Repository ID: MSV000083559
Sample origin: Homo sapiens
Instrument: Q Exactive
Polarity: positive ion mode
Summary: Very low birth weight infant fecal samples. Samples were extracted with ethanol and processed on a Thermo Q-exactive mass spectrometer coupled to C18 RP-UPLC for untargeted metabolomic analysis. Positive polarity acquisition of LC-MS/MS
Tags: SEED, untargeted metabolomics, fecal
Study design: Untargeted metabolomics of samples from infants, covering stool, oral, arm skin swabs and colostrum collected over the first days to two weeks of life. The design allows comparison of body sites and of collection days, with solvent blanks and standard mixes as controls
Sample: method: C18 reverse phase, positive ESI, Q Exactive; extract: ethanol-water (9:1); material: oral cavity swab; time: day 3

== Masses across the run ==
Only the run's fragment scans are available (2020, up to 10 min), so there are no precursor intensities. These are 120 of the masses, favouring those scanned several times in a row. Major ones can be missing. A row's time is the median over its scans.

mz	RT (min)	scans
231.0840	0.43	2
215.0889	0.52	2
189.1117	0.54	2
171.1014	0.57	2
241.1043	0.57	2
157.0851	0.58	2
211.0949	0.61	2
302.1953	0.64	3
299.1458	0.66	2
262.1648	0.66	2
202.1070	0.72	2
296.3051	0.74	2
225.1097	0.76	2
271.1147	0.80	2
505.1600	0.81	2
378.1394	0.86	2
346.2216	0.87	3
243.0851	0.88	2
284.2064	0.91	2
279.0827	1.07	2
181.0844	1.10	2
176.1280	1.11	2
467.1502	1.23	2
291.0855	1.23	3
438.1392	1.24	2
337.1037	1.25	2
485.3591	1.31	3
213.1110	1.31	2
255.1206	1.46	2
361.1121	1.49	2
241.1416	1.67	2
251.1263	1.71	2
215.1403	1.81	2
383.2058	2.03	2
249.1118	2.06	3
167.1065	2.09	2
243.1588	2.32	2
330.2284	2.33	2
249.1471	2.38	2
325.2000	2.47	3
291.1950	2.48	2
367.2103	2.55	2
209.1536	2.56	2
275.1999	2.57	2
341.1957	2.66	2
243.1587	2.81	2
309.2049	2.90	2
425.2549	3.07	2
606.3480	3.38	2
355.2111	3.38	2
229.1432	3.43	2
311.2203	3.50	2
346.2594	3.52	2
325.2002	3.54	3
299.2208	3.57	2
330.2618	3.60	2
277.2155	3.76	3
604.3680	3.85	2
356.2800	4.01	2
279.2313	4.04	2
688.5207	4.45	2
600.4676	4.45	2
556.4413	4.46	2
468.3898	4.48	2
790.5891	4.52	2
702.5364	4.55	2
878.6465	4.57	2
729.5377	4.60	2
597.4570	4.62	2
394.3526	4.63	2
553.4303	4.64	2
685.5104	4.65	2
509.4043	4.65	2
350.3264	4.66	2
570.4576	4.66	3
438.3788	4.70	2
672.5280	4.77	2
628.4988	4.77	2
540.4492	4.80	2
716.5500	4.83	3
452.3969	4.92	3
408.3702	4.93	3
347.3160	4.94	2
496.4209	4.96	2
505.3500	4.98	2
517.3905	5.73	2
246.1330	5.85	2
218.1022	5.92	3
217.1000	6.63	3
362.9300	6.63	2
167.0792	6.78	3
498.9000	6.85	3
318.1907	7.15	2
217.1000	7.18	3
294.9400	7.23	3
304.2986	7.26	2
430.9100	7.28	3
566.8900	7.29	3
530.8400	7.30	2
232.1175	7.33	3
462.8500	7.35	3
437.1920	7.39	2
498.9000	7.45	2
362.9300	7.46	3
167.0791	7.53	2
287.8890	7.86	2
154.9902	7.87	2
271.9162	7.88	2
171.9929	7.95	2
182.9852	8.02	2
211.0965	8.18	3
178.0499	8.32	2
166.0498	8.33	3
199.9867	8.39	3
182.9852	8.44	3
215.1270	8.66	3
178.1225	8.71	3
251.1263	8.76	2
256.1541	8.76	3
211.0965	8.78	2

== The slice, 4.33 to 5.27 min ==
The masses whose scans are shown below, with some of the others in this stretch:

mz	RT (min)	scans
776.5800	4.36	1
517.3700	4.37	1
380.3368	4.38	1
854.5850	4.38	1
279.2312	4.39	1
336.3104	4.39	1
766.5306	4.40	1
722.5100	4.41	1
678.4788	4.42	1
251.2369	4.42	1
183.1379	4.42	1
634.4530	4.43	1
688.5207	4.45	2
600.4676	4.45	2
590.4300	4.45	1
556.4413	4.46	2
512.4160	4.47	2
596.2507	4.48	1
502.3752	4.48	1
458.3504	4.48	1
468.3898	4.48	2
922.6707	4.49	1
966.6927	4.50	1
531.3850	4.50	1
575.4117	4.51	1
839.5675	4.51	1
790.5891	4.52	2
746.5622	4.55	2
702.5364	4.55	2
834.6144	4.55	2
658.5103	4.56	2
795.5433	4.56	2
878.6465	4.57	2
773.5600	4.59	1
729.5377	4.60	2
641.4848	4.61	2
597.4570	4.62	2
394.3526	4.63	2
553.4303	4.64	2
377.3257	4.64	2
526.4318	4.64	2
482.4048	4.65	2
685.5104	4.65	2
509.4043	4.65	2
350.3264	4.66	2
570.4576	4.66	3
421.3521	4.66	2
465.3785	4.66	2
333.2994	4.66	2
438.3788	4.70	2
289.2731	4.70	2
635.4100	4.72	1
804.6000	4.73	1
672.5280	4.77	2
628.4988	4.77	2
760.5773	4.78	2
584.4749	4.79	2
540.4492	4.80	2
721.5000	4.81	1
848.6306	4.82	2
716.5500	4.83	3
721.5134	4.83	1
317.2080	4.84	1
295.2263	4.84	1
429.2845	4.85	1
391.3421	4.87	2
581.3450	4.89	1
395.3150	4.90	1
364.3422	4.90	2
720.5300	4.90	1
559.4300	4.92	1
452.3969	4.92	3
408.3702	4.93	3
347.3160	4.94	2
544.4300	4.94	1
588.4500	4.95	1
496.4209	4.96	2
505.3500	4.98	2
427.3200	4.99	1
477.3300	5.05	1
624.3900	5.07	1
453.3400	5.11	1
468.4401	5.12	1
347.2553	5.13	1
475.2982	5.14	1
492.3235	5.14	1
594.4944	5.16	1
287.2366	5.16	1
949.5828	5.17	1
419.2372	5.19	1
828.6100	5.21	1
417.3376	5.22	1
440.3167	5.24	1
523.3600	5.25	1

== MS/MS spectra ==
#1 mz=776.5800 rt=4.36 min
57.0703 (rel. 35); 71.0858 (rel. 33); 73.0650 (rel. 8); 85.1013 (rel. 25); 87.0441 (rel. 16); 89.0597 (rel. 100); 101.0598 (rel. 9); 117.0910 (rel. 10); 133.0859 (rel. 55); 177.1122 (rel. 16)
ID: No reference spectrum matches. No confident formula. Small ions: 89.0597 C4H9O2+, 87.0441 C4H7O2+, 85.1013 C6H13+, 73.0650 C4H9O+, 71.0858 C5H11+, 57.0703 C4H9+.

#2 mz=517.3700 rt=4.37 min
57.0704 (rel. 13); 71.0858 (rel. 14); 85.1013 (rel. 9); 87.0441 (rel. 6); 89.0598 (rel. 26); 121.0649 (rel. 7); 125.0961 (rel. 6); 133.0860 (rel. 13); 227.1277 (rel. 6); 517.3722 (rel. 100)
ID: Best ion formula, uncertain: C28H53O8+.
Assigned peaks: 517.3722: precursor; 227.1277: C12H19O4+; 121.0649: C8H9O+; 87.0441: C4H7O2+; 85.1013: C6H13+; 71.0858: C5H11+; 57.0704: C4H9+

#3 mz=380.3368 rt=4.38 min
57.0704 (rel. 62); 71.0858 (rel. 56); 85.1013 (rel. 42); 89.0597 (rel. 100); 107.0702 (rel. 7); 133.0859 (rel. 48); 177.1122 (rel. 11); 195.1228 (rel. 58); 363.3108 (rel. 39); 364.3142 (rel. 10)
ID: Likely 3,6,9,12-Tetraoxatetracosan-1-ol, CCCCCCCCCCCCOCCOCCOCCOCCO or a close isomer (C20H42O5, [M+NH4]+).
Assigned peaks: 363.3108: C20H43O5+ (loss of NH3); 195.1228: C8H19O5+; 107.0702: C4H11O3+; 85.1013: C6H13+; 71.0858: C5H11+; 57.0704: C4H9+

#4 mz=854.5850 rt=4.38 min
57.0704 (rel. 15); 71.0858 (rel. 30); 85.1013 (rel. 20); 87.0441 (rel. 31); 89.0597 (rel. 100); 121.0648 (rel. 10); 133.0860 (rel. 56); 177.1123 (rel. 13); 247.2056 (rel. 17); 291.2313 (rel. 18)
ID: Tentatively CCCCCCCCCc1ccc(OCCOCCOCCOCCOCCOCCOCCOCCOCCOCCOCCOCCOCCOCCO)cc1 or a related isomer (C43H80O15, [M+NH4]+). Likely class: Phenol ethers.
Candidates for C43H80O15 [M+NH4]+, with the chance of each: CCCCCCCCCc1ccc(OCCOCCOCCOCCOCCOCCOCCOCCOCCOCCOCCOCCOCCOCCO)cc1, p=33%; CCC(C)CCC(CC)c1ccc(OCCOCCOCCOCCOCCOCCOCCOCCOCCOCCOCCOCCOCCOCCO)cc1, p=6%; CCCCCCC(C)(C)c1ccc(OCCOCCOCCOCCOCCOCCOCCOCCOCCOCCOCCOCCOCCOCCO)cc1, p=4%; not listed, p=57%
Assigned peaks: 291.2313: C19H31O2+; 247.2056: C17H27O+; 177.1123: C8H17O4+; 133.0860: C6H13O3+; 121.0648: C8H9O+; 89.0597: C4H9O2+; 87.0441: C4H7O2+; 85.1013: C6H13+; 71.0858: C5H11+; 57.0704: C4H9+

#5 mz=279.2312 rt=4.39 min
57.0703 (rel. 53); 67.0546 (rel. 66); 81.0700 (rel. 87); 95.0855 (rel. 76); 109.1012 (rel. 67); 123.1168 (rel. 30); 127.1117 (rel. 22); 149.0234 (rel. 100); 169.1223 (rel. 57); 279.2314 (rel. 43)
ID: Composition C18H31O2+; not identified further. Likely class: Fatty Acyls.
Assigned peaks: 279.2314: precursor; 169.1223: C10H17O2+; 127.1117: C8H15O+; 123.1168: C9H15+; 109.1012: C8H13+; 95.0855: C7H11+; 81.0700: C6H9+; 67.0546: C5H7+; 57.0703: C4H9+

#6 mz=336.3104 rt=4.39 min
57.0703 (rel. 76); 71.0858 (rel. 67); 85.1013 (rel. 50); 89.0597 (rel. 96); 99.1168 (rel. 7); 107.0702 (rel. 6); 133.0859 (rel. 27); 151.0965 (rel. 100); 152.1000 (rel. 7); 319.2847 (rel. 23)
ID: Likely Triethylene Glycol Monododecyl Ether, CCCCCCCCCCCCOCCOCCOCCO or a close isomer (C18H38O4, [M+NH4]+). Likely class: Organooxygen compounds.
Assigned peaks: 319.2847: C18H39O4+ (loss of NH3); 151.0965: C6H15O4+; 107.0702: C4H11O3+; 99.1168: C7H15+; 85.1013: C6H13+; 71.0858: C5H11+; 57.0703: C4H9+

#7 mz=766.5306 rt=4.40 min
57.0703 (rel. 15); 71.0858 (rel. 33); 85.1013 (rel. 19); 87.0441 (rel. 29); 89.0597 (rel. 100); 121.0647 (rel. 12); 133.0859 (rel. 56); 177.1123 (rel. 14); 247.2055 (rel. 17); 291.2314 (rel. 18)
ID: Tentatively CCCCCCCCCc1ccc(OCCOCCOCCOCCOCCOCCOCCOCCOCCOCCOCCOCCO)cc1 or a related isomer (C39H72O13, [M+NH4]+).
Candidates for C39H72O13 [M+NH4]+, with the chance of each: CCCCCCCCCc1ccc(OCCOCCOCCOCCOCCOCCOCCOCCOCCOCCOCCOCCO)cc1, p=33%; CCCCCCC(C)(C)c1ccc(OCCOCCOCCOCCOCCOCCOCCOCCOCCOCCOCCOCCO)cc1, p=4%; not listed, p=63%
Assigned peaks: 291.2314: C19H31O2+; 247.2055: C17H27O+; 177.1123: C8H17O4+; 133.0859: C6H13O3+; 121.0647: C8H9O+; 89.0597: C4H9O2+; 87.0441: C4H7O2+; 85.1013: C6H13+; 71.0858: C5H11+; 57.0703: C4H9+

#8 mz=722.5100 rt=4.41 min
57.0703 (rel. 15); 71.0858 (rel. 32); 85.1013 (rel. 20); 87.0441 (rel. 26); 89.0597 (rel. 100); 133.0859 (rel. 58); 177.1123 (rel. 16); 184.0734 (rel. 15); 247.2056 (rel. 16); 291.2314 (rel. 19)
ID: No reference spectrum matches. No confident formula. Small ions: 89.0597 C4H9O2+, 87.0441 C4H7O2+, 85.1013 C6H13+, 71.0858 C5H11+, 57.0703 C4H9+.

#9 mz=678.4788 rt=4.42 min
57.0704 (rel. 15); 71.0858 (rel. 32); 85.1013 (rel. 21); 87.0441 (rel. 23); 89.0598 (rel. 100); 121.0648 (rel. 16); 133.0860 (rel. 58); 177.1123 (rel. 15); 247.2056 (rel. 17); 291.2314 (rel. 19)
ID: Tentatively CCCCCCCCCc1ccc(OCCOCCOCCOCCOCCOCCOCCOCCOCCOCCO)cc1 or a related isomer (C35H64O11, [M+NH4]+).
Candidates for C35H64O11 [M+NH4]+, with the chance of each: CCCCCCCCCc1ccc(OCCOCCOCCOCCOCCOCCOCCOCCOCCOCCO)cc1, p=17%; CCCCCCC(C)(C)c1ccc(OCCOCCOCCOCCOCCOCCOCCOCCOCCOCCO)cc1, p=14%; CC(C)CC(C)CC(C)c1ccc(OCCOCCOCCOCCOCCOCCOCCOCCOCCOCCO)cc1, p=6%; not listed, p=63%
Assigned peaks: 291.2314: C19H31O2+; 247.2056: C17H27O+; 177.1123: C8H17O4+; 133.0860: C6H13O3+; 121.0648: C8H9O+; 89.0598: C4H9O2+; 87.0441: C4H7O2+; 85.1013: C6H13+; 71.0858: C5H11+; 57.0704: C4H9+

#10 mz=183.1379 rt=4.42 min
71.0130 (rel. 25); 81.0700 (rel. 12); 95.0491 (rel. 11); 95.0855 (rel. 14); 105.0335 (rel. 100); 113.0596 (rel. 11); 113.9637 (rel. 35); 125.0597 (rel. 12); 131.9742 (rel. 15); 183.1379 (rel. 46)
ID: Likely formula C11H18O2 ([M+H]+, ion C11H19O2+). Some main peaks are unassigned, so the spectrum may be mixed.

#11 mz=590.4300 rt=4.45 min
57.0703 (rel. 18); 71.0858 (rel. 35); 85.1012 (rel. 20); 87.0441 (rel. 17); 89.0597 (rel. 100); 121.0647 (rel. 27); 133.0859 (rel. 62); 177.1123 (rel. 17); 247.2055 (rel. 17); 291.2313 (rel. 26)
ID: Likely formula C31H56O9 ([M+NH4]+, ion C31H60NO9+).
Candidates for C31H56O9 [M+NH4]+, with the chance of each: CCCCCCCCCc1ccc(OCCOCCOCCOCCOCCOCCOCCOCCO)cc1, p=22%; CCCCCCC(C)(C)c1ccc(OCCOCCOCCOCCOCCOCCOCCOCCO)cc1, p=5%; not listed, p=73%
Assigned peaks: 291.2313: C19H31O2+; 247.2055: C17H27O+; 121.0647: C8H9O+; 87.0441: C4H7O2+; 85.1012: C6H13+; 71.0858: C5H11+; 57.0703: C4H9+

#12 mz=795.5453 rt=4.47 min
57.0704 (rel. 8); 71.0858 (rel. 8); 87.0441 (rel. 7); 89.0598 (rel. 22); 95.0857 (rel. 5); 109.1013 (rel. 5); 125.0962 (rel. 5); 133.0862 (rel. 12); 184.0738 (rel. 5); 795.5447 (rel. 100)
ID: Likely formula C39H80O14 ([M+Na]+, ion C39H80NaO14+). Likely class: Organooxygen compounds. Another ion of the same compound would help confirm this.
Assigned peaks: 795.5447: precursor; 133.0862: C6H13O3+; 109.1013: C8H13+; 95.0857: C7H11+; 89.0598: C4H9O2+; 87.0441: C4H7O2+; 71.0858: C5H11+; 57.0704: C4H9+

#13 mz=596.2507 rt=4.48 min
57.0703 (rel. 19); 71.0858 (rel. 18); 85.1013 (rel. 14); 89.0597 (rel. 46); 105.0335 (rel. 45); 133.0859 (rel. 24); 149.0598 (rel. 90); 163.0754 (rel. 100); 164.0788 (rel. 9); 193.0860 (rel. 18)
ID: Likely formula C32H34O10 ([M+NH4]+, ion C32H38NO10+).
Assigned peaks: 193.0860: C11H13O3+; 163.0754: C10H11O2+; 149.0598: C9H9O2+; 133.0859: C6H13O3+; 105.0335: C7H5O+; 89.0597: C4H9O2+; 85.1013: C6H13+; 71.0858: C5H11+; 57.0703: C4H9+

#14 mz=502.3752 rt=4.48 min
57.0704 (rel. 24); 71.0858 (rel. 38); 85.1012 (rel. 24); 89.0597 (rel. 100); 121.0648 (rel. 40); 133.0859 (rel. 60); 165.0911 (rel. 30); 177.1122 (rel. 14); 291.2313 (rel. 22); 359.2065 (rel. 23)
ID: Tentatively CCCCCCCCCc1ccc(OCCOCCOCCOCCOCCOCCO)cc1 or a related isomer (C27H48O7, [M+NH4]+).
Candidates for C27H48O7 [M+NH4]+, with the chance of each: CCCCCCCCCc1ccc(OCCOCCOCCOCCOCCOCCO)cc1, p=19%; CCCCCCC(C)(C)c1ccc(OCCOCCOCCOCCOCCOCCO)cc1, p=6%; CCCCCCCCCc1ccccc1OCCOCCOCCOCCOCCOCCO, p=3%; not listed, p=72%
Assigned peaks: 359.2065: C18H31O7+; 165.0911: C10H13O2+; 121.0648: C8H9O+; 85.1012: C6H13+; 71.0858: C5H11+; 57.0704: C4H9+

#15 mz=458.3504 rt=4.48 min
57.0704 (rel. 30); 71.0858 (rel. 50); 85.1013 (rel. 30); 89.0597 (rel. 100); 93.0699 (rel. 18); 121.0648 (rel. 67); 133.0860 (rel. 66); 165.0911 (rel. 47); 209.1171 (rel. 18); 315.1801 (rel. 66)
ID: Likely formula C25H44O6 ([M+NH4]+, ion C25H48NO6+).
Candidates for C25H44O6 [M+NH4]+, with the chance of each: CCCCCCC(C)(C)c1ccc(OCCOCCOCCOCCOCCO)cc1, p=28%; CCCCCCCCCc1ccc(OCCOCCOCCOCCOCCO)cc1, p=14%; not listed, p=58%
Assigned peaks: 315.1801: C16H27O6+; 209.1171: C12H17O3+; 165.0911: C10H13O2+; 121.0648: C8H9O+; 93.0699: C7H9+; 85.1013: C6H13+; 71.0858: C5H11+; 57.0704: C4H9+

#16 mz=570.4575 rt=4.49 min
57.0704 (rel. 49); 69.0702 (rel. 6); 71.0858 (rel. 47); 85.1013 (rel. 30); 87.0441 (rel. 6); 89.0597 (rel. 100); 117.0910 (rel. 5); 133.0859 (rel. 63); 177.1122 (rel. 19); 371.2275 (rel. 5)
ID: Tentatively CCCCCCCCCCCCCOCCOCCOCCOCCOCCOCCOCCOCCO or a related isomer (C29H60O9, [M+NH4]+). Likely class: Organooxygen compounds.
Candidates for C29H60O9 [M+NH4]+, with the chance of each: CCCCCCCCCCCCCOCCOCCOCCOCCOCCOCCOCCOCCO, p=41%; CC(C)CCCCCCCCCCOCCOCCOCCOCCOCCOCCOCCOCCO, p=10%; not listed, p=49%
Assigned peaks: 371.2275: C16H35O9+; 177.1122: C8H17O4+; 133.0859: C6H13O3+; 117.0910: C6H13O2+; 89.0597: C4H9O2+; 87.0441: C4H7O2+; 85.1013: C6H13+; 71.0858: C5H11+; 69.0702: C5H9+; 57.0704: C4H9+

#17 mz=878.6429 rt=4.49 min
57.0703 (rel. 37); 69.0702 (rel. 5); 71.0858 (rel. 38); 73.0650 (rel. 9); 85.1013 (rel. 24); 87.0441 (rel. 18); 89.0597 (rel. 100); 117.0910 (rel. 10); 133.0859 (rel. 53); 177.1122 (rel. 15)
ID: Tentatively CCCCCCCCCCCCCOCCOCCOCCOCCOCCOCCOCCOCCOCCOCCOCCOCCOCCOCCOCCO or a related isomer (C43H88O16, [M+NH4]+). Likely class: Organooxygen compounds.
Candidates for C43H88O16 [M+NH4]+, with the chance of each: CCCCCCCCCCCCCOCCOCCOCCOCCOCCOCCOCCOCCOCCOCCOCCOCCOCCOCCOCCO, p=28%; CC(C)CCCCCCCCCCOCCOCCOCCOCCOCCOCCOCCOCCOCCOCCOCCOCCOCCOCCOCCO, p=7%; not listed, p=65%
Assigned peaks: 177.1122: C8H17O4+; 133.0859: C6H13O3+; 117.0910: C6H13O2+; 89.0597: C4H9O2+; 87.0441: C4H7O2+; 85.1013: C6H13+; 73.0650: C4H9O+; 71.0858: C5H11+; 69.0702: C5H9+; 57.0703: C4H9+

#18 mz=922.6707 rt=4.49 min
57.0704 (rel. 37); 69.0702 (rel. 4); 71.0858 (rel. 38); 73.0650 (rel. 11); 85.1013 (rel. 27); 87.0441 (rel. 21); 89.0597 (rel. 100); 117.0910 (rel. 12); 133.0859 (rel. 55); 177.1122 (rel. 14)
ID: Tentatively CCCCCCCCCCCCCOCCOCCOCCOCCOCCOCCOCCOCCOCCOCCOCCOCCOCCOCCOCCOCCO or a related isomer (C45H92O17, [M+NH4]+).
Candidates for C45H92O17 [M+NH4]+, with the chance of each: CCCCCCCCCCCCCOCCOCCOCCOCCOCCOCCOCCOCCOCCOCCOCCOCCOCCOCCOCCOCCO, p=33%; CC(C)CCCCCCCCCCOCCOCCOCCOCCOCCOCCOCCOCCOCCOCCOCCOCCOCCOCCOCCOCCO, p=9%; not listed, p=58%
Assigned peaks: 177.1122: C8H17O4+; 133.0859: C6H13O3+; 117.0910: C6H13O2+; 89.0597: C4H9O2+; 87.0441: C4H7O2+; 85.1013: C6H13+; 73.0650: C4H9O+; 71.0858: C5H11+; 69.0702: C5H9+; 57.0704: C4H9+

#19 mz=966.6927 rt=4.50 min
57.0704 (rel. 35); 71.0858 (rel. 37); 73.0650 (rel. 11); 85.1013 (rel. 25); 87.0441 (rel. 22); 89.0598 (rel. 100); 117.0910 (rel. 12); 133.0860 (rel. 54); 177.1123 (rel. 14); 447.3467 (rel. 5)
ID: Tentatively CCCCCCCCCCCCCOCCOCCOCCOCCOCCOCCOCCOCCOCCOCCOCCOCCOCCOCCOCCOCCOCCO or a related isomer (C47H96O18, [M+NH4]+).
Candidates for C47H96O18 [M+NH4]+, with the chance of each: CCCCCCCCCCCCCOCCOCCOCCOCCOCCOCCOCCOCCOCCOCCOCCOCCOCCOCCOCCOCCOCCO, p=28%; CC(C)CCCCCCCCCCOCCOCCOCCOCCOCCOCCOCCOCCOCCOCCOCCOCCOCCOCCOCCOCCOCCO, p=15%; not listed, p=57%
Assigned peaks: 447.3467: C28H47O4+; 177.1123: C8H17O4+; 133.0860: C6H13O3+; 117.0910: C6H13O2+; 89.0598: C4H9O2+; 87.0441: C4H7O2+; 85.1013: C6H13+; 73.0650: C4H9O+; 71.0858: C5H11+; 57.0704: C4H9+

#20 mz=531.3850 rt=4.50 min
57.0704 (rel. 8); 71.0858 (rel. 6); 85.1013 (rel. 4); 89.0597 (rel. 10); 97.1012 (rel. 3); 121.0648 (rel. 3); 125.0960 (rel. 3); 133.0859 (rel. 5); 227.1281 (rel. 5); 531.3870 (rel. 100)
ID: Tentatively CCCCCCCCCCCCCOCCOCCOCCOCCOCCOCCOCCO or a related isomer (C27H56O8, [M+Na]+). Another ion of the same compound would help confirm this.
Assigned peaks: 531.3870: precursor; 227.1281: C12H19O4+; 121.0648: C8H9O+; 97.1012: C7H13+; 85.1013: C6H13+; 71.0858: C5H11+; 57.0704: C4H9+

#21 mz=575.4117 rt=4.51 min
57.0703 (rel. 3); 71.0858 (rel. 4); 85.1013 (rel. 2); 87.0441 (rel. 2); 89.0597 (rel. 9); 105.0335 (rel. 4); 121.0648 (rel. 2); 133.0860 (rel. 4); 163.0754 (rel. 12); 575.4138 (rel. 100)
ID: Tentatively CCCCCCCCCCCCCOCCOCCOCCOCCOCCOCCOCCOCCO or a related isomer (C29H60O9, [M+Na]+). Another ion of the same compound would help confirm this.
Assigned peaks: 575.4138: precursor; 163.0754: C10H11O2+; 133.0860: C6H13O3+; 121.0648: C8H9O+; 105.0335: C7H5O+; 89.0597: C4H9O2+; 87.0441: C4H7O2+; 85.1013: C6H13+; 71.0858: C5H11+; 57.0703: C4H9+

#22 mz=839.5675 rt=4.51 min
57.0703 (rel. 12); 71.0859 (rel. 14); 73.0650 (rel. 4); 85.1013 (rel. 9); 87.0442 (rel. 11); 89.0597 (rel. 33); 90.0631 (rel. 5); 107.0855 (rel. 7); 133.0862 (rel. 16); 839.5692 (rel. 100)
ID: Best ion formula, uncertain: C41H84NaO15+. Another ion of the same compound would help confirm this.
Assigned peaks: 839.5692: precursor; 133.0862: C6H13O3+; 107.0855: C8H11+; 89.0597: C4H9O2+; 87.0442: C4H7O2+; 85.1013: C6H13+; 73.0650: C4H9O+; 71.0859: C5H11+; 57.0703: C4H9+

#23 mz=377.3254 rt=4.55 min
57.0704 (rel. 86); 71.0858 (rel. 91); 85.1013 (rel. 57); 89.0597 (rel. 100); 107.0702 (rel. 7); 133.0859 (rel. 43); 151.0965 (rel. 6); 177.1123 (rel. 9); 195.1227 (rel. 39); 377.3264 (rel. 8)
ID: Tentatively 2-[2-[2-(2-tridecoxyethoxy)ethoxy]ethoxy]ethanol, CCCCCCCCCCCCCOCCOCCOCCOCCO or a related isomer (C21H44O5, [M+H]+). Likely class: Organooxygen compounds.
Assigned peaks: 377.3264: precursor; 195.1227: C8H19O5+; 151.0965: C6H15O4+; 107.0702: C4H11O3+; 85.1013: C6H13+; 71.0858: C5H11+; 57.0704: C4H9+

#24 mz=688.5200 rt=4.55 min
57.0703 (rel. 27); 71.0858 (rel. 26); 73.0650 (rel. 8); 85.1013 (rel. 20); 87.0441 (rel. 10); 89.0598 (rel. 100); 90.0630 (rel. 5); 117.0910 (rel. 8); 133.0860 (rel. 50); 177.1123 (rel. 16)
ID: Tentatively CCCCCCCCCCCCOCCOCCOCCOCCOCCOCCOCCOCCOCCOCCOCCO or a related isomer (C34H70O12, [M+NH4]+). Likely class: Organooxygen compounds.
Assigned peaks: 177.1123: C8H17O4+; 133.0860: C6H13O3+; 117.0910: C6H13O2+; 89.0598: C4H9O2+; 87.0441: C4H7O2+; 85.1013: C6H13+; 73.0650: C4H9O+; 71.0858: C5H11+; 57.0703: C4H9+

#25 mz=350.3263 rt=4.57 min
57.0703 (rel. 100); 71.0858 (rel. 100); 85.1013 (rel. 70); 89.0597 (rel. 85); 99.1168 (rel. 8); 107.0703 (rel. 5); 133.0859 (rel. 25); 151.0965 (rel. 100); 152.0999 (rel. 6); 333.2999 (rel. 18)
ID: Tentatively 2-[2-(2-tridecoxyethoxy)ethoxy]ethanol, CCCCCCCCCCCCCOCCOCCOCCO or a related isomer (C19H40O4, [M+NH4]+). Likely class: Organooxygen compounds.
Assigned peaks: 333.2999: C19H41O4+ (loss of NH3); 151.0965: C6H15O4+; 107.0703: C4H11O3+; 99.1168: C7H15+; 85.1013: C6H13+; 71.0858: C5H11+; 57.0703: C4H9+

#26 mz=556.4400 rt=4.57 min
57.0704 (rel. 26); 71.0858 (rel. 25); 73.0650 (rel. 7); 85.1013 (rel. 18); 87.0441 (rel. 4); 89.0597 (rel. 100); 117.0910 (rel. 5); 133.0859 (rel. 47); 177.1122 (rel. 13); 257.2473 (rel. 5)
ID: Likely Octaethylene glycol monododecyl ether, CCCCCCCCCCCCOCCOCCOCCOCCOCCOCCOCCOCCO or a close isomer (C28H58O9, [M+NH4]+).
Assigned peaks: 257.2473: C16H33O2+; 177.1122: C8H17O4+; 133.0859: C6H13O3+; 117.0910: C6H13O2+; 89.0597: C4H9O2+; 87.0441: C4H7O2+; 85.1013: C6H13+; 73.0650: C4H9O+; 71.0858: C5H11+; 57.0704: C4H9+

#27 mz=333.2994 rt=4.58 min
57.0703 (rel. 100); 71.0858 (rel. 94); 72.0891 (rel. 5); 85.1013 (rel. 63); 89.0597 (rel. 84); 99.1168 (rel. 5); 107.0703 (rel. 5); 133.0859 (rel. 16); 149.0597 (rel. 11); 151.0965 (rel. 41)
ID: Comes out with scan 25, and the two masses fit one molecule, C19H40O4, as [M+NH4]+ there and [M+H]+ here. Tentatively 2-[2-(2-tridecoxyethoxy)ethoxy]ethanol, CCCCCCCCCCCCCOCCOCCOCCO or a related isomer (C19H40O4, [M+H]+). Likely class: Organooxygen compounds.
Assigned peaks: 151.0965: C6H15O4+; 107.0703: C4H11O3+; 99.1168: C7H15+; 85.1013: C6H13+; 71.0858: C5H11+; 57.0703: C4H9+

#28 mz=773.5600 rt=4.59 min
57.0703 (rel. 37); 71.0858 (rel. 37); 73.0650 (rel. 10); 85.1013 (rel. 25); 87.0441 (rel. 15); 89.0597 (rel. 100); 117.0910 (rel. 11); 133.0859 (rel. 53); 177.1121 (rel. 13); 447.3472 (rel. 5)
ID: Comes out with scan 12, and together they fit one molecule, C39H80O14, as [M+Na]+ there and [M+H]+ here. The ion is then C39H81O14+.
Candidates for C39H80O14 [M+H]+, with the chance of each: CCCCCCCCCCCCCOCCOCCOCCOCCOCCOCCOCCOCCOCCOCCOCCOCCOCCO, p=29%; CC(C)CCCCCCCCCCOCCOCCOCCOCCOCCOCCOCCOCCOCCOCCOCCOCCOCCO, p=4%; not listed, p=67%
Assigned peaks: 177.1121: C8H17O4+; 133.0859: C6H13O3+; 117.0910: C6H13O2+; 89.0597: C4H9O2+; 87.0441: C4H7O2+; 85.1013: C6H13+; 73.0650: C4H9O+; 71.0858: C5H11+; 57.0703: C4H9+

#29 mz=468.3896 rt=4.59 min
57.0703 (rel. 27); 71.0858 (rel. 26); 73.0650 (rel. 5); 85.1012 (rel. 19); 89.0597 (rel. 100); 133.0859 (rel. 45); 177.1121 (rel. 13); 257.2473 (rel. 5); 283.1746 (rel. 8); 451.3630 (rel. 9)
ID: Tentatively Hexaethylene glycol monododecyl ether, CCCCCCCCCCCCOCCOCCOCCOCCOCCOCCO or a related isomer (C24H50O7, [M+NH4]+).
Assigned peaks: 451.3630: C24H51O7+ (loss of NH3); 283.1746: C12H27O7+; 257.2473: C16H33O2+; 85.1012: C6H13+; 73.0650: C4H9O+; 71.0858: C5H11+; 57.0703: C4H9+

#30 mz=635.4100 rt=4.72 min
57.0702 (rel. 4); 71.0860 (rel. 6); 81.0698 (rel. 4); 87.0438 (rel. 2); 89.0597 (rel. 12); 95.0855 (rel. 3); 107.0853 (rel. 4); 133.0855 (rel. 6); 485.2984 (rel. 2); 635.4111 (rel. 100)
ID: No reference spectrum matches. Formula candidates: C31H59N2O11+, score 0.08. Small ions: 107.0853 C8H11+, 95.0855 C7H11+, 89.0597 C4H9O2+, 87.0438 C4H7O2+, 81.0698 C6H9+, 71.0860 C5H11+, 57.0702 C4H9+.

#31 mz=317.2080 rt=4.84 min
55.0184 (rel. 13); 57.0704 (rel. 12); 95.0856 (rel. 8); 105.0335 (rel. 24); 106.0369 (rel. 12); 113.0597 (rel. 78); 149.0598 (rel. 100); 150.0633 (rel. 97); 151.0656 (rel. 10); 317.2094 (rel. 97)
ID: Composition C18H30NaO3+; not identified further. Another ion of the same compound would help confirm this.
Assigned peaks: 317.2094: precursor; 149.0598: C9H9O2+; 113.0597: C6H9O2+; 105.0335: C7H5O+; 95.0856: C7H11+; 57.0704: C4H9+; 55.0184: C3H3O+

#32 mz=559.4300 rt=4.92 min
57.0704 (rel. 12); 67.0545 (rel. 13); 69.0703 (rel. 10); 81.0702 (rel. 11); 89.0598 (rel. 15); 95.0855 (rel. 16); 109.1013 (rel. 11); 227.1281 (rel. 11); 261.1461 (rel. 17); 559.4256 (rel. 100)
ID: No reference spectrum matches. No confident formula. Small ions: 109.1013 C8H13+, 95.0855 C7H11+, 89.0598 C4H9O2+, 81.0702 C6H9+, 69.0703 C5H9+, 67.0545 C5H7+, 57.0704 C4H9+.

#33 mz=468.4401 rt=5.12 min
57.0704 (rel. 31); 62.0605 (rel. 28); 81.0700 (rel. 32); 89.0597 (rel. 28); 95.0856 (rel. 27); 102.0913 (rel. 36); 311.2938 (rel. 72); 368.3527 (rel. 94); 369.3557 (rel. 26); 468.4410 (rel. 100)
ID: Likely formula C29H57NO3 ([M+H]+, ion C29H58NO3+).
Candidates for C29H57NO3 [M+H]+, with the chance of each: CCCCCCCCCCCCCCCCCC(=O)OCCN1C(C)(C)CC(O)CC1(C)C, p=49%; not listed, p=51%
Assigned peaks: 468.4410: precursor; 368.3527: C23H46NO2+; 311.2938: C20H39O2+; 102.0913: C5H12NO+; 95.0856: C7H11+; 81.0700: C6H9+; 62.0605: C2H8NO+; 57.0704: C4H9+

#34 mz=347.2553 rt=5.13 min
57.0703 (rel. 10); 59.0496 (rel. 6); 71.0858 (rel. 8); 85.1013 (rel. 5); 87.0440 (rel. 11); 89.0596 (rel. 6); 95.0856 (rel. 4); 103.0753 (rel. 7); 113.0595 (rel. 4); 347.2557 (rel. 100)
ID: Composition C20H36NaO3+; not identified further. Another ion of the same compound would help confirm this.
Assigned peaks: 347.2557: precursor; 113.0595: C6H9O2+; 103.0753: C5H11O2+; 95.0856: C7H11+; 87.0440: C4H7O2+; 85.1013: C6H13+; 71.0858: C5H11+; 59.0496: C3H7O+; 57.0703: C4H9+

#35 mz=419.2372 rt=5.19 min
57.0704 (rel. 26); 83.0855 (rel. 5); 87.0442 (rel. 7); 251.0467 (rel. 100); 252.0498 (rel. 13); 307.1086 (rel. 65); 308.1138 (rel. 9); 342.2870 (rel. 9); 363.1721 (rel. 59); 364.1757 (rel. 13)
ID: Likely formula C24H35O4P ([M+H]+, ion C24H36O4P+). Likely class: Organic phosphoric acids and derivatives.
Candidates for C24H35O4P [M+H]+, with the chance of each: CC(C)(C)c1ccc(OP(=O)(O)Oc2ccccc2C(C)(C)C)c(C(C)(C)C)c1, p=22%; CC(C)(C)c1ccc(OP(=O)(O)Oc2ccc(C(C)(C)C)cc2C(C)(C)C)cc1 (in silico), p=5%; not listed, p=73%
Assigned peaks: 363.1721: C20H28O4P+ (loss of C4H8); 307.1086: C16H20O4P+; 251.0467: C12H12O4P+; 83.0855: C6H11+; 57.0704: C4H9+

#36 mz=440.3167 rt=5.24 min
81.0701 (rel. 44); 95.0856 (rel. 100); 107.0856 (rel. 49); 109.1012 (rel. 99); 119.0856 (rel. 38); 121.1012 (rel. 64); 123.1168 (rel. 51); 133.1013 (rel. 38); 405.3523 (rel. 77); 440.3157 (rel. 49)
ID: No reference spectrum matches. No confident formula. Small ions: 133.1013 C10H13+, 123.1168 C9H15+, 119.0856 C9H11+, 109.1012 C8H13+, 107.0856 C8H11+, 95.0856 C7H11+, 81.0701 C6H9+.

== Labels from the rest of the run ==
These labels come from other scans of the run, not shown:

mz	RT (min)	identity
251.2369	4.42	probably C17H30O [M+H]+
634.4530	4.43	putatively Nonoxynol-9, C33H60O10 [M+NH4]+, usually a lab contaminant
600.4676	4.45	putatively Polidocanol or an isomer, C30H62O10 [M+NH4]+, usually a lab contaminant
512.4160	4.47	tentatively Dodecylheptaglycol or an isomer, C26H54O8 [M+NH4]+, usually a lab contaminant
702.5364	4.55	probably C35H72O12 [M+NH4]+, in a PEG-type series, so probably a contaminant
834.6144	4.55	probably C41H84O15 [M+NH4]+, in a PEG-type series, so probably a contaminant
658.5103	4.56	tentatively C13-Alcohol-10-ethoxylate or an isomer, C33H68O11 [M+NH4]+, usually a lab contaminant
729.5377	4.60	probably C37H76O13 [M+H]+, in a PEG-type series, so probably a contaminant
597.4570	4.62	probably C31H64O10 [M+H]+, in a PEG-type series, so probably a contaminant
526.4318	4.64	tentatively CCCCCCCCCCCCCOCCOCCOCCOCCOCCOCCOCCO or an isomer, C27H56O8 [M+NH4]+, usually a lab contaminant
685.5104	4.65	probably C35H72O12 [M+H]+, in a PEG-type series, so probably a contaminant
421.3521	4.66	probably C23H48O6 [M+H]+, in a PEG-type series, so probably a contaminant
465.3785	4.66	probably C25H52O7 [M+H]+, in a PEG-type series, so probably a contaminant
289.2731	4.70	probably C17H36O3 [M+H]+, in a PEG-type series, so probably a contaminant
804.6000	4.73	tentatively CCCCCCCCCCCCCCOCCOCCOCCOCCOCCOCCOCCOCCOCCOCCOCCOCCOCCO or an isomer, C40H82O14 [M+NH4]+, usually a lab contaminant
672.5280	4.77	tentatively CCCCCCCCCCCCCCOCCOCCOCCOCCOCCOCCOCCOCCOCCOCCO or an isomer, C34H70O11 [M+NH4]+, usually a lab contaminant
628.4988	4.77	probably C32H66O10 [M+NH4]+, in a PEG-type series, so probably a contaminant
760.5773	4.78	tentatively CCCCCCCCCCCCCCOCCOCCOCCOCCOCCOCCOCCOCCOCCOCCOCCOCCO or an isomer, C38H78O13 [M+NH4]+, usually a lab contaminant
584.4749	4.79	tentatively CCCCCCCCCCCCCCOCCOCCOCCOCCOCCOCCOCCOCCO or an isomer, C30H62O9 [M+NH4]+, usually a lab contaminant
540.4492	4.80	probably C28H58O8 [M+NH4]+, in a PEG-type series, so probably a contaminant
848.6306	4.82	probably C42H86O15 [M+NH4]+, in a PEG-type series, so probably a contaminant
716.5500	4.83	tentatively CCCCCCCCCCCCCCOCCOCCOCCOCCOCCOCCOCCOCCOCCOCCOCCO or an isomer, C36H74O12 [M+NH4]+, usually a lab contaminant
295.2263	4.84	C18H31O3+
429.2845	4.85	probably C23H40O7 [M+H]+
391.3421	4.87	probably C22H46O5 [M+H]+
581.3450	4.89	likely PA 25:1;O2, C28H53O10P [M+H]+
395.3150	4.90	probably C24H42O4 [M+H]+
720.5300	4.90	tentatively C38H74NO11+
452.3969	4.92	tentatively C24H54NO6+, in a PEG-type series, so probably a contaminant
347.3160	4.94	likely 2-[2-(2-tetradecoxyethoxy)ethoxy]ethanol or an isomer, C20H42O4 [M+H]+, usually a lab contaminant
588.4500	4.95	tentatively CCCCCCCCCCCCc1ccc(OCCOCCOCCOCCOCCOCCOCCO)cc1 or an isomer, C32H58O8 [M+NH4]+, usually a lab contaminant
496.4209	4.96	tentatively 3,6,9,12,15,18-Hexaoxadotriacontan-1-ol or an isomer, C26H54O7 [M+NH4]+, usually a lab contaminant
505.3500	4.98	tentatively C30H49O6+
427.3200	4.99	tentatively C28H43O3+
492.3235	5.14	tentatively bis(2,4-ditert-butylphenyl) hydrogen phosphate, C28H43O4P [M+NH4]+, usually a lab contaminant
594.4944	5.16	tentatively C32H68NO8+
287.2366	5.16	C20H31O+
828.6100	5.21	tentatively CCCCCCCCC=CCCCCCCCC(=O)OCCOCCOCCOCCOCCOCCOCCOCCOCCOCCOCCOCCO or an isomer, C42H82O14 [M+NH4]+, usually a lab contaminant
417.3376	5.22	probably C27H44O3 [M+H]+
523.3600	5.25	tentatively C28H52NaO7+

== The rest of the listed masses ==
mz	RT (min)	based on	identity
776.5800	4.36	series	probably an ethoxylated polymer, in a series 44.026 Da apart in neutral mass
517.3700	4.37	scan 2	tentatively C28H53O8+
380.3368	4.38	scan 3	likely 3,6,9,12-Tetraoxatetracosan-1-ol or an isomer, C20H42O5 [M+NH4]+, usually a lab contaminant
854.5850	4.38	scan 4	tentatively CCCCCCCCCc1ccc(OCCOCCOCCOCCOCCOCCOCCOCCOCCOCCOCCOCCOCCOCCO)cc1 or an isomer, C43H80O15 [M+NH4]+, usually a lab contaminant
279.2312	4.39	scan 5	C18H31O2+
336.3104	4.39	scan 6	likely Triethylene Glycol Monododecyl Ether or an isomer, C18H38O4 [M+NH4]+, usually a lab contaminant
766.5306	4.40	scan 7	tentatively CCCCCCCCCc1ccc(OCCOCCOCCOCCOCCOCCOCCOCCOCCOCCOCCOCCO)cc1 or an isomer, C39H72O13 [M+NH4]+, usually a lab contaminant
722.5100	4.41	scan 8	no label
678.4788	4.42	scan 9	tentatively CCCCCCCCCc1ccc(OCCOCCOCCOCCOCCOCCOCCOCCOCCOCCO)cc1 or an isomer, C35H64O11 [M+NH4]+, usually a lab contaminant
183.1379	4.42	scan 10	probably C11H18O2 [M+H]+ (the spectrum may be mixed)
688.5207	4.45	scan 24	tentatively CCCCCCCCCCCCOCCOCCOCCOCCOCCOCCOCCOCCOCCOCCOCCO or an isomer, C34H70O12 [M+NH4]+, usually a lab contaminant
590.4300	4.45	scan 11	probably C31H56O9 [M+NH4]+
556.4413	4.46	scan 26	likely Octaethylene glycol monododecyl ether or an isomer, C28H58O9 [M+NH4]+, usually a lab contaminant
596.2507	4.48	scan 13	probably C32H34O10 [M+NH4]+
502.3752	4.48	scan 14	tentatively CCCCCCCCCc1ccc(OCCOCCOCCOCCOCCOCCO)cc1 or an isomer, C27H48O7 [M+NH4]+, usually a lab contaminant
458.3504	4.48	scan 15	probably C25H44O6 [M+NH4]+
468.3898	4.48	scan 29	tentatively Hexaethylene glycol monododecyl ether or an isomer, C24H50O7 [M+NH4]+, usually a lab contaminant
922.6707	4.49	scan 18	tentatively CCCCCCCCCCCCCOCCOCCOCCOCCOCCOCCOCCOCCOCCOCCOCCOCCOCCOCCOCCOCCO or an isomer, C45H92O17 [M+NH4]+, usually a lab contaminant
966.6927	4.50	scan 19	tentatively CCCCCCCCCCCCCOCCOCCOCCOCCOCCOCCOCCOCCOCCOCCOCCOCCOCCOCCOCCOCCOCCO or an isomer, C47H96O18 [M+NH4]+, usually a lab contaminant
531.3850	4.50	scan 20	tentatively CCCCCCCCCCCCCOCCOCCOCCOCCOCCOCCOCCO or an isomer, C27H56O8 [M+Na]+, usually a lab contaminant
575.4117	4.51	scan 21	tentatively CCCCCCCCCCCCCOCCOCCOCCOCCOCCOCCOCCOCCO or an isomer, C29H60O9 [M+Na]+, usually a lab contaminant
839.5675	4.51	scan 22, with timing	probably [M+Na]+ of the molecule that gives 834.6144 (C41H84O15), in a PEG-type series, so probably a contaminant
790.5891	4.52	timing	probably [M+NH4]+ of the molecule that gives 773.5600 (C39H80O14), in a PEG-type series, so probably a contaminant
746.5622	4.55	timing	probably [M+NH4]+ of the molecule that gives 729.5377 (C37H76O13), in a PEG-type series, so probably a contaminant
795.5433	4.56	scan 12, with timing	probably [M+Na]+ of the molecule that gives 773.5600 (C39H80O14), in a PEG-type series, so probably a contaminant
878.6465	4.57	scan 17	tentatively CCCCCCCCCCCCCOCCOCCOCCOCCOCCOCCOCCOCCOCCOCCOCCOCCOCCOCCOCCO or an isomer, C43H88O16 [M+NH4]+, usually a lab contaminant
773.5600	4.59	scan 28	probably C39H80O14 [M+H]+, in a PEG-type series, so probably a contaminant
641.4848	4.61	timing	probably [M+H]+ of the molecule that gives 658.5103 (tentatively C13-Alcohol-10-ethoxylate or an isomer), usually a lab contaminant
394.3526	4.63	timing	probably [M+NH4]+ of the molecule that gives 377.3257 (C21H44O5), usually a lab contaminant
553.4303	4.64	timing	probably [M+H]+ of the molecule that gives 570.4576 (tentatively CCCCCCCCCCCCCOCCOCCOCCOCCOCCOCCOCCOCCO or an isomer), usually a lab contaminant
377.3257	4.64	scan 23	tentatively 2-[2-[2-(2-tridecoxyethoxy)ethoxy]ethoxy]ethanol or an isomer, C21H44O5 [M+H]+, usually a lab contaminant
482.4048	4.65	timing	probably [M+NH4]+ of the molecule that gives 465.3785 (C25H52O7), in a PEG-type series, so probably a contaminant
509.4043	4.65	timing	probably [M+H]+ of the molecule that gives 526.4318 (tentatively CCCCCCCCCCCCCOCCOCCOCCOCCOCCOCCOCCO or an isomer), usually a lab contaminant
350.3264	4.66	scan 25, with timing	probably [M+NH4]+ of the molecule that gives 333.2994 (tentatively 2-[2-(2-tridecoxyethoxy)ethoxy]ethanol or an isomer), usually a lab contaminant
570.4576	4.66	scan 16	tentatively CCCCCCCCCCCCCOCCOCCOCCOCCOCCOCCOCCOCCO or an isomer, C29H60O9 [M+NH4]+, usually a lab contaminant
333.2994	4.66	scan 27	tentatively 2-[2-(2-tridecoxyethoxy)ethoxy]ethanol or an isomer, C19H40O4 [M+H]+, usually a lab contaminant
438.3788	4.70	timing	probably [M+NH4]+ of the molecule that gives 421.3521 (C23H48O6), in a PEG-type series, so probably a contaminant
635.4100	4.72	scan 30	no label
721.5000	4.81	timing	probably [M+Na]+ of the molecule that gives 716.5500 (C36H74O12), usually a lab contaminant
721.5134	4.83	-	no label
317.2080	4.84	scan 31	probably C18H30NaO3+
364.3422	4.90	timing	probably [M+NH4]+ of the molecule that gives 347.3160 (likely 2-[2-(2-tetradecoxyethoxy)ethoxy]ethanol or an isomer), usually a lab contaminant
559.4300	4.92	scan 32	no label
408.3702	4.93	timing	probably [M+NH4]+ of the molecule that gives 391.3421 (C22H46O5)
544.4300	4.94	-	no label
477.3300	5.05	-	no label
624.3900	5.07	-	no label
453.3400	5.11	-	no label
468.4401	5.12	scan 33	probably C29H57NO3 [M+H]+
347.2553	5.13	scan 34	probably C20H36NaO3+
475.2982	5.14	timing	probably [M+H]+ of the molecule that gives 492.3235 (C28H43O4P), usually a lab contaminant
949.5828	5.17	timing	probably [2M+H]+ of the molecule that gives 492.3235 (C28H43O4P), usually a lab contaminant
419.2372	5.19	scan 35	probably C24H35O4P [M+H]+
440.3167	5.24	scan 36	no label

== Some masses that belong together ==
- At 4.55 min, 2 masses probably come from one molecule, C41H84O15, in a PEG-type series, so probably a contaminant: 834.6144 [M+NH4]+ and 839.5675 [M+Na]+.
- At 4.56 min, 2 masses probably come from one molecule, tentatively C13-Alcohol-10-ethoxylate or an isomer (C33H68O11), usually a lab contaminant: 658.5103 [M+NH4]+ and 641.4848 [M+H]+.
- At 4.59 min, 3 masses probably come from one molecule, C39H80O14, in a PEG-type series, so probably a contaminant: 773.5600 [M+H]+, 795.5433 [M+Na]+ and 790.5891 [M+NH4]+.
- At 4.60 min, 2 masses probably come from one molecule, C37H76O13, in a PEG-type series, so probably a contaminant: 729.5377 [M+H]+ and 746.5622 [M+NH4]+.
- At 4.64 min, 2 masses probably come from one molecule, tentatively 2-[2-[2-(2-tridecoxyethoxy)ethoxy]ethoxy]ethanol or an isomer (C21H44O5), usually a lab contaminant: 377.3257 [M+H]+ and 394.3526 [M+NH4]+.
- At 4.64 min, 2 masses probably come from one molecule, tentatively CCCCCCCCCCCCCOCCOCCOCCOCCOCCOCCOCCO or an isomer (C27H56O8), usually a lab contaminant: 526.4318 [M+NH4]+ and 509.4043 [M+H]+.
- At 4.66 min, 2 masses probably come from one molecule, tentatively CCCCCCCCCCCCCOCCOCCOCCOCCOCCOCCOCCOCCO or an isomer (C29H60O9), usually a lab contaminant: 570.4576 [M+NH4]+ and 553.4303 [M+H]+.
- At 4.66 min, 2 masses probably come from one molecule, C23H48O6, in a PEG-type series, so probably a contaminant: 421.3521 [M+H]+ and 438.3788 [M+NH4]+.
- At 4.66 min, 2 masses probably come from one molecule, C25H52O7, in a PEG-type series, so probably a contaminant: 465.3785 [M+H]+ and 482.4048 [M+NH4]+.
- At 4.66 min, 2 masses probably come from one molecule, tentatively 2-[2-(2-tridecoxyethoxy)ethoxy]ethanol or an isomer (C19H40O4), usually a lab contaminant: 333.2994 [M+H]+ and 350.3264 [M+NH4]+.
- At 4.83 min, 2 masses probably come from one molecule, tentatively CCCCCCCCCCCCCCOCCOCCOCCOCCOCCOCCOCCOCCOCCOCCOCCO or an isomer (C36H74O12), usually a lab contaminant: 716.5500 [M+NH4]+ and 721.5000 [M+Na]+.
- At 4.87 min, 2 masses probably come from one molecule, C22H46O5: 391.3421 [M+H]+ and 408.3702 [M+NH4]+.
- At 4.94 min, 2 masses probably come from one molecule, likely 2-[2-(2-tetradecoxyethoxy)ethoxy]ethanol or an isomer (C20H42O4), usually a lab contaminant: 347.3160 [M+H]+ and 364.3422 [M+NH4]+.
- At 5.14 min, 3 masses probably come from one molecule, tentatively bis(2,4-ditert-butylphenyl) hydrogen phosphate (C28H43O4P), usually a lab contaminant: 492.3235 [M+NH4]+, 475.2982 [M+H]+ and 949.5828 [2M+H]+.